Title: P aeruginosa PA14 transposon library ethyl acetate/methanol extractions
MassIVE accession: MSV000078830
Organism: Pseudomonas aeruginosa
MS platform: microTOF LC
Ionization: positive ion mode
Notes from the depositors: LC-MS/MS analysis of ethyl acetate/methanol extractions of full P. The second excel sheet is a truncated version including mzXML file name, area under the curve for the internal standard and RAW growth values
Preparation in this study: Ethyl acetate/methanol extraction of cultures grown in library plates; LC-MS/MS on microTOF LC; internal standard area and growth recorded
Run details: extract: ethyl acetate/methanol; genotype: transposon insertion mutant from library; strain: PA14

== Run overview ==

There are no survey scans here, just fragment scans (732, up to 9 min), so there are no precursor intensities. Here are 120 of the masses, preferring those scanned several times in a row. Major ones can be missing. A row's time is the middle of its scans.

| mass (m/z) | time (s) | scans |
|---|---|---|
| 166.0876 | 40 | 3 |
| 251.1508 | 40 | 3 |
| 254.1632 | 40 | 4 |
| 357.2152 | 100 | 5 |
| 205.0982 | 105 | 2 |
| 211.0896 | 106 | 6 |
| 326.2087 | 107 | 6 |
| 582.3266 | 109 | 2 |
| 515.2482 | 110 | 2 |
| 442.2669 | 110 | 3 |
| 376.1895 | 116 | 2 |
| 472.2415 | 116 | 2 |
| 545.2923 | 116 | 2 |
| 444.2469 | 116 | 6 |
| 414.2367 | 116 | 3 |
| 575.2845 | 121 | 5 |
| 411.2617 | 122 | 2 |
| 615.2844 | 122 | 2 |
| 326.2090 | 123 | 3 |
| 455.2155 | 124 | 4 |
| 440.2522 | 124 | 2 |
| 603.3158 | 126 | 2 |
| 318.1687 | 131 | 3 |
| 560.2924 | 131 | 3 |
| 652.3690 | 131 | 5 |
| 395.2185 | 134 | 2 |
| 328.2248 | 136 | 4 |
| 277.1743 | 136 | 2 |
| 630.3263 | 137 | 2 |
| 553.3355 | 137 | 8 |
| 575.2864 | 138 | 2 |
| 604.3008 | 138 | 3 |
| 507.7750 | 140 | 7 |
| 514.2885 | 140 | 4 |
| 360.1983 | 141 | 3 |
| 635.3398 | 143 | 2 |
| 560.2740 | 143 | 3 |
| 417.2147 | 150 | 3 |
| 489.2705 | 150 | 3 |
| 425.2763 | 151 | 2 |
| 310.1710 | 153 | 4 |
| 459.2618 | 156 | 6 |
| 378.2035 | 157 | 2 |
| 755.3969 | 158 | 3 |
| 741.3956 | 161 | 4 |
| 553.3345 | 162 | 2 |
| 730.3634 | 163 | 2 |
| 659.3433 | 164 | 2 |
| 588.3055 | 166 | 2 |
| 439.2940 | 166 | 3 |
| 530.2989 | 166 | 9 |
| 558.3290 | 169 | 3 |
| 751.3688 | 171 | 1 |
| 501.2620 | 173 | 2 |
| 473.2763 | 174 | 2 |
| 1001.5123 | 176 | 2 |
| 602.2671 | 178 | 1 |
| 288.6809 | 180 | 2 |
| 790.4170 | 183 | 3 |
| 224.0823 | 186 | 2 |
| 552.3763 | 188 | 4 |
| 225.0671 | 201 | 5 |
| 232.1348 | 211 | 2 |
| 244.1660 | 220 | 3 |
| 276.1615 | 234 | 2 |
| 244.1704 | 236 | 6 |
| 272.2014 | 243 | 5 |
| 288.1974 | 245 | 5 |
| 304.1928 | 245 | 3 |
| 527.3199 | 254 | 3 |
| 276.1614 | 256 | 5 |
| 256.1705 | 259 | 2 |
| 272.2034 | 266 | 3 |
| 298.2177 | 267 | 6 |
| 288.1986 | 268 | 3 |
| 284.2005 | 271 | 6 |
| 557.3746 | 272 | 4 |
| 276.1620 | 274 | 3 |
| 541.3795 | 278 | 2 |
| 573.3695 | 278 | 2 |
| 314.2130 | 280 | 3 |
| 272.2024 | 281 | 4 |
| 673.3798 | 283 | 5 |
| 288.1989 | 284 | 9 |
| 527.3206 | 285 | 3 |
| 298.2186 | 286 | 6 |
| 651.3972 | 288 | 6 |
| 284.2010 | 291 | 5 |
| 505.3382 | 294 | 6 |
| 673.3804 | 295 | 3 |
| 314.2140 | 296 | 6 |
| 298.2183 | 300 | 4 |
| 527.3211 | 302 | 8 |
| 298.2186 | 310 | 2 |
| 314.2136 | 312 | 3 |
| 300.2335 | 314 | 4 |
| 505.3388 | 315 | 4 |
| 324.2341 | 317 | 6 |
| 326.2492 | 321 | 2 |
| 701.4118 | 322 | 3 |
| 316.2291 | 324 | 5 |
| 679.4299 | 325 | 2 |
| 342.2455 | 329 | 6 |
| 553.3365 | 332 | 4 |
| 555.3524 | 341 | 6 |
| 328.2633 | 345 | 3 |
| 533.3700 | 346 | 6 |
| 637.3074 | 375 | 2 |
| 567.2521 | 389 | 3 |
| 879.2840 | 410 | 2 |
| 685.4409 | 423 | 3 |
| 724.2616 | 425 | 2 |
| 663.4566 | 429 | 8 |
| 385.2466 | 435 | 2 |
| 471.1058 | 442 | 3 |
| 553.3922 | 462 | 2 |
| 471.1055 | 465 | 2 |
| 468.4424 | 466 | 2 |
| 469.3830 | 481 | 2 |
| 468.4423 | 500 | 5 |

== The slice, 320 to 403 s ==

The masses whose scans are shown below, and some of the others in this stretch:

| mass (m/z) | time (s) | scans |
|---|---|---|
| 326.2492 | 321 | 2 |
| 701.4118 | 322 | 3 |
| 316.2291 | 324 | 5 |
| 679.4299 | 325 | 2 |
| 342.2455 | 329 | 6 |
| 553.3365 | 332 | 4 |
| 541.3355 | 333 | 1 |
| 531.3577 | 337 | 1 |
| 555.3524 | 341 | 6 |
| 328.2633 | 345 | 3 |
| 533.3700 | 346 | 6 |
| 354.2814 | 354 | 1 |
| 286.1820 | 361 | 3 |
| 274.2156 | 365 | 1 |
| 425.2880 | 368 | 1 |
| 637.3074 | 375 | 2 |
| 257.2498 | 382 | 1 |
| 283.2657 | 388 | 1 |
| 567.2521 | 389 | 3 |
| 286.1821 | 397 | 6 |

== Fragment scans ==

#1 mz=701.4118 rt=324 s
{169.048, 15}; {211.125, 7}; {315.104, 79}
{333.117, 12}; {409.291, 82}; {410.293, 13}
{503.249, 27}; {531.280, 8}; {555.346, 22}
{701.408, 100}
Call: [M+Na]+ of C34H62O13; a weak lead is CCCCCCCCCC(CC(=O)O)OC(=O)CC(CCCCCCC)OC1OC(C)C(O)C(O)C1OC1OC(C)C(O)C(O)C1O or something close to it. (p = 0.52).
Possible structures for C34H62O13 [M+Na]+ (probability):
  CCCCCCCCCC(CC(=O)O)OC(=O)CC(CCCCCCC)OC1OC(C)C(O)C(O)C1OC1OC(C)C(O)C(O)C1O 38%
  none of these 62%
Peaks:
  701.408 = C34H62NaO13+ precursor
  555.346 = C28H52NaO9+

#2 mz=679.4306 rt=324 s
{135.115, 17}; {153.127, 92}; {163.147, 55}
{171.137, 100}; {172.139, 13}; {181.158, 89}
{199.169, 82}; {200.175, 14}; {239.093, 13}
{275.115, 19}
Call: Comes out with scan 1, and together they fit one molecule, C34H62O13, as [M+Na]+ there and [M+H]+ here. Without that clue: [M+H]+ of C34H62O13; a weak lead is CCCCCCCCCC(CC(=O)OC(CCCCCCC)CC(=O)O)OC1OC(C)C(O)C(O)C1OC1OC(C)C(O)C(O)C1O or something close to it. (p = 0.52).
Possible structures for C34H62O13 [M+H]+ (probability):
  CCCCCCCCCC(CC(=O)OC(CCCCCCC)CC(=O)O)OC1OC(C)C(O)C(O)C1OC1OC(C)C(O)C(O)C1O 18%
  CCCCCCCCCC(CC(=O)O)OC(=O)CC(CCCCCCC)OC1OC(C)C(O)C(O)C1OC1OC(C)C(O)C(O)C1O 14%
  none of these 68%
Peaks:
  275.115 = C12H19O7+
  239.093 = C12H15O5+
  199.169 = C12H23O2+
  181.158 = C12H21O+
  171.137 = C10H19O2+
  163.147 = C12H19+
  153.127 = C10H17O+
  135.115 = C10H15+

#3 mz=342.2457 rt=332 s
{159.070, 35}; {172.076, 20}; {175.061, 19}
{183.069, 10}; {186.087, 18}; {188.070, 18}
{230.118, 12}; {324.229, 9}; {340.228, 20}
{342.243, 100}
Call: Tentative composition C22H32NO2+. A better scan would help confirm this.

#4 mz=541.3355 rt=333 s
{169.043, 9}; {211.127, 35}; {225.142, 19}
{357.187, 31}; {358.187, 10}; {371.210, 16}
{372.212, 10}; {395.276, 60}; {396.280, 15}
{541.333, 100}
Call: Ion formula C27H50NaO9+; adduct and structure open. A better scan would help confirm this.

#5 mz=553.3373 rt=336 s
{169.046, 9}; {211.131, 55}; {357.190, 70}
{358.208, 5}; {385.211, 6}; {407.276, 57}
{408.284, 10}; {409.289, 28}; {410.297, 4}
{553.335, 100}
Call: Ion C28H50NaO9+, likely [M+Na]+ of C28H50O9; structure open. A better scan would help confirm this. (p = 0.90).
Possible structures for C28H50O9 [M+Na]+ (probability):
  CCCCCCC=CCC(CC(=O)OC(CCCCCCC)CC(=O)O)OC1OC(C)C(O)C(O)C1O 16%
  CCCCCCCC=CC(CC(=O)O)OC(=O)CC(CCCCCCC)OC1OC(C)C(O)C(O)C1O (in silico) 5%
  none of these 79%
Peaks:
  553.335 = C28H50NaO9+ precursor
  409.289 = C22H42NaO5+
  407.276 = C22H40NaO5+
  169.046 = C6H10NaO4+

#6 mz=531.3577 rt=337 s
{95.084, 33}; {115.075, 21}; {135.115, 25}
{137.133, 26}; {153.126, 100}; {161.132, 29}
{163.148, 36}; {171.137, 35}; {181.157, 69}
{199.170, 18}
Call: Comes out with scan 5, and together they fit one molecule, C28H50O9, as [M+Na]+ there and [M+H]+ here. The ion is then C28H51O9+.
Possible structures for C28H50O9 [M+H]+ (probability):
  CCCCC=CCCCC(CC(=O)OC(CCCCCCC)CC(=O)O)OC1OC(C)C(O)C(O)C1O 33%
  CCCCCCCC=CC(CC(=O)O)OC(=O)CC(CCCCCCC)OC1OC(C)C(O)C(O)C1O (in silico) 3%
  none of these 64%
Peaks:
  199.170 = C12H23O2+
  181.157 = C12H21O+
  171.137 = C10H19O2+
  163.148 = C12H19+
  161.132 = C12H17+
  153.126 = C10H17O+
  137.133 = C10H17+
  135.115 = C10H15+
  115.075 = C6H11O2+
  95.084 = C7H11+

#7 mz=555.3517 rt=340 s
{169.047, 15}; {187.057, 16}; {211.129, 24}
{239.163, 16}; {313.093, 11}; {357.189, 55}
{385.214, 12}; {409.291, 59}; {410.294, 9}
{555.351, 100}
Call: [M+Na]+ of C28H52O9; a weak lead is CCCCCCCCCC(CC(=O)O)OC(=O)CC(CCCCCCC)OC1OC(C)C(O)C(O)C1O or something close to it. (p = 0.51).
Possible structures for C28H52O9 [M+Na]+ (probability):
  CCCCCCCCCC(CC(=O)O)OC(=O)CC(CCCCCCC)OC1OC(C)C(O)C(O)C1O 41%
  CCCCCCCCCC(CC(=O)OC(CCCCCCC)CC(=O)O)OC1OC(C)C(O)C(O)C1O 14%
  none of these 45%
Peaks:
  555.351 = C28H52NaO9+ precursor
  409.291 = C22H42NaO5+
  313.093 = C12H18NaO8+
  211.129 = C10H20NaO3+
  187.057 = C6H12NaO5+
  169.047 = C6H10NaO4+

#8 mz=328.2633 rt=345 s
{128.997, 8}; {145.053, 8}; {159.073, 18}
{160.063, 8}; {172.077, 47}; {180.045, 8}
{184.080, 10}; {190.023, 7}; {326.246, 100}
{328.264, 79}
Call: Tentative composition C22H34NO+. A better scan would help confirm this.

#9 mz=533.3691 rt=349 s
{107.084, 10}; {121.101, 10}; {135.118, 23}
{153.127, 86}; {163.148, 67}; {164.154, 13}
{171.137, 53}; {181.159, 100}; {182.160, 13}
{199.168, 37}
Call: Comes out with scan 7, and together they fit one molecule, C28H52O9, as [M+Na]+ there and [M+H]+ here. From this scan alone: [M+H]+ of C28H52O9; a weak lead is CCCCCCCCCC(CC(=O)OC(CCCCCCC)CC(=O)O)OC1OC(C)C(O)C(O)C1O or something close to it. (p = 0.52). Class: Fatty Acyls.
Possible structures for C28H52O9 [M+H]+ (probability):
  CCCCCCCCCC(CC(=O)OC(CCCCCCC)CC(=O)O)OC1OC(C)C(O)C(O)C1O 26%
  CCCCCCCCCC(CC(=O)O)OC(=O)CC(CCCCCCC)OC1OC(C)C(O)C(O)C1O 18%
  none of these 56%
Peaks:
  199.168 = C12H23O2+
  181.159 = C12H21O+
  171.137 = C10H19O2+
  163.148 = C12H19+
  153.127 = C10H17O+
  135.118 = C10H15+
  121.101 = C9H13+
  107.084 = C8H11+

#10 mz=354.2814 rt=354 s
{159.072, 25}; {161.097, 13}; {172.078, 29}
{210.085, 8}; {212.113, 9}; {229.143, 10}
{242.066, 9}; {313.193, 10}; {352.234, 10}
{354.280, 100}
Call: Tentative composition C24H36NO+. A better scan would help confirm this.

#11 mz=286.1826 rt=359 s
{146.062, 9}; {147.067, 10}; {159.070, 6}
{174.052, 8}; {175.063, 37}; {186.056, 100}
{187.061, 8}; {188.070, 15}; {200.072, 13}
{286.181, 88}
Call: Reads as calcium adduct ion (CaC15H29NNa+). (p = 0.79)

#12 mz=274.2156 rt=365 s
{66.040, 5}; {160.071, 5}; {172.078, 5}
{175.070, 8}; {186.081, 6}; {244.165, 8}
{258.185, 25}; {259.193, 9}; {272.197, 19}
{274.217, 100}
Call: Ion formula C18H28NO+; adduct and structure open. A better scan would help confirm this.

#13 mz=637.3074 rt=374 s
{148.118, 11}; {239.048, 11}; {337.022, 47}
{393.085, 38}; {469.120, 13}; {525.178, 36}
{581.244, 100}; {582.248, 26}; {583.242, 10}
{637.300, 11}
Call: Tentative composition C33H51O8P2+. (p = 0.58).
Possible structures for C33H50O8P2 [M+H]+ (probability):
  CC(C)(C)c1ccc(OP2(=O)OCC3(CO2)COP(=O)(Oc2ccc(C(C)(C)C)cc2C(C)(C)C)OC3)c(C(C)(C)C)c1 47%
  none of these 53%
Peaks:
  637.300 = C33H51O8P2+ precursor
  581.244 = C29H43O8P2+ loss of C4H8
  525.178 = C25H35O8P2+
  469.120 = C21H27O8P2+
  393.085 = C15H23O8P2+

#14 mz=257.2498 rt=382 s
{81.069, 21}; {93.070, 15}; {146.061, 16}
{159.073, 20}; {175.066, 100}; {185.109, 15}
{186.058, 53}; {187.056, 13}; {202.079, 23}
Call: Tentative composition C16H33O2+. A better scan would help confirm this. Much of the strong signal is not assigned to this ion.

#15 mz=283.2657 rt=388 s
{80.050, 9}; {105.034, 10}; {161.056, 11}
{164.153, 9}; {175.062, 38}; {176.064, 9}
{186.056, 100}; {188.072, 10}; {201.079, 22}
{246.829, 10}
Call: Tentative composition C18H35O2+. A better scan would help confirm this. Much of the strong signal is not assigned to this ion.

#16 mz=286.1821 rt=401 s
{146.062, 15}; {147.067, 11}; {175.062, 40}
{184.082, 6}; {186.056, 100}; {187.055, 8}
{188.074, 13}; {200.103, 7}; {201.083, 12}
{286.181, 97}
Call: Reads as calcium adduct ion (CaC15H29NNa+). (p = 0.79)

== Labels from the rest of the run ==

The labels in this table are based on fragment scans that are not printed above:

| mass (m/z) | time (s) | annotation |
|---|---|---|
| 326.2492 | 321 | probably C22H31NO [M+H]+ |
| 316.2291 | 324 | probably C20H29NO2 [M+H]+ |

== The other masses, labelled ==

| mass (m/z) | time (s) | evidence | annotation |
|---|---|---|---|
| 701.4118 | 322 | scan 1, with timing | tentatively CCCCCCCCCC(CC(=O)O)OC(=O)CC(CCCCCCC)OC1OC(C)C(O)C(O)C1OC1OC(C)C(O)C(O)C1O or an isomer, C34H62O13 [M+Na]+, though it may just be [M+Na]+ of the molecule that gives 679.4299 (C34H62O13) |
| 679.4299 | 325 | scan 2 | tentatively CCCCCCCCCC(CC(=O)OC(CCCCCCC)CC(=O)O)OC1OC(C)C(O)C(O)C1OC1OC(C)C(O)C(O)C1O or an isomer, C34H62O13 [M+H]+ |
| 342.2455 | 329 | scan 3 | tentatively C22H32NO2+ |
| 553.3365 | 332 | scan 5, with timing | probably [M+Na]+ of the molecule that gives 531.3577 (C28H50O9) |
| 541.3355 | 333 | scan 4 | probably C27H50NaO9+ |
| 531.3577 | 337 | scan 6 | probably C28H50O9 [M+H]+ |
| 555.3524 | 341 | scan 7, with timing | tentatively CCCCCCCCCC(CC(=O)O)OC(=O)CC(CCCCCCC)OC1OC(C)C(O)C(O)C1O or an isomer, C28H52O9 [M+Na]+, though it may just be [M+Na]+ of the molecule that gives 533.3700 (C28H52O9) |
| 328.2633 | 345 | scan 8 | tentatively C22H34NO+ |
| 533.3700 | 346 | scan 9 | tentatively CCCCCCCCCC(CC(=O)OC(CCCCCCC)CC(=O)O)OC1OC(C)C(O)C(O)C1O or an isomer, C28H52O9 [M+H]+ |
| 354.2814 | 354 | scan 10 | tentatively C24H36NO+ |
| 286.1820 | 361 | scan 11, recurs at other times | probably a calcium adduct ion (perhaps background, or a peak's tail) |
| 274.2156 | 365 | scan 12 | probably C18H28NO+ |
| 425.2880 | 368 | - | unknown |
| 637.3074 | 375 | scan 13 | tentatively C33H51O8P2+ |
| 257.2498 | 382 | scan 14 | tentatively C16H33O2+ (the spectrum may be mixed) |
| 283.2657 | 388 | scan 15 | tentatively C18H35O2+ (the spectrum may be mixed) |
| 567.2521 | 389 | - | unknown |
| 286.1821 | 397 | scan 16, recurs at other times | probably a calcium adduct ion (perhaps background, or a peak's tail) |

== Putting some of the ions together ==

- At 337 s, 2 masses probably come from one molecule, C28H50O9: 531.3577 [M+H]+ and 553.3365 [M+Na]+.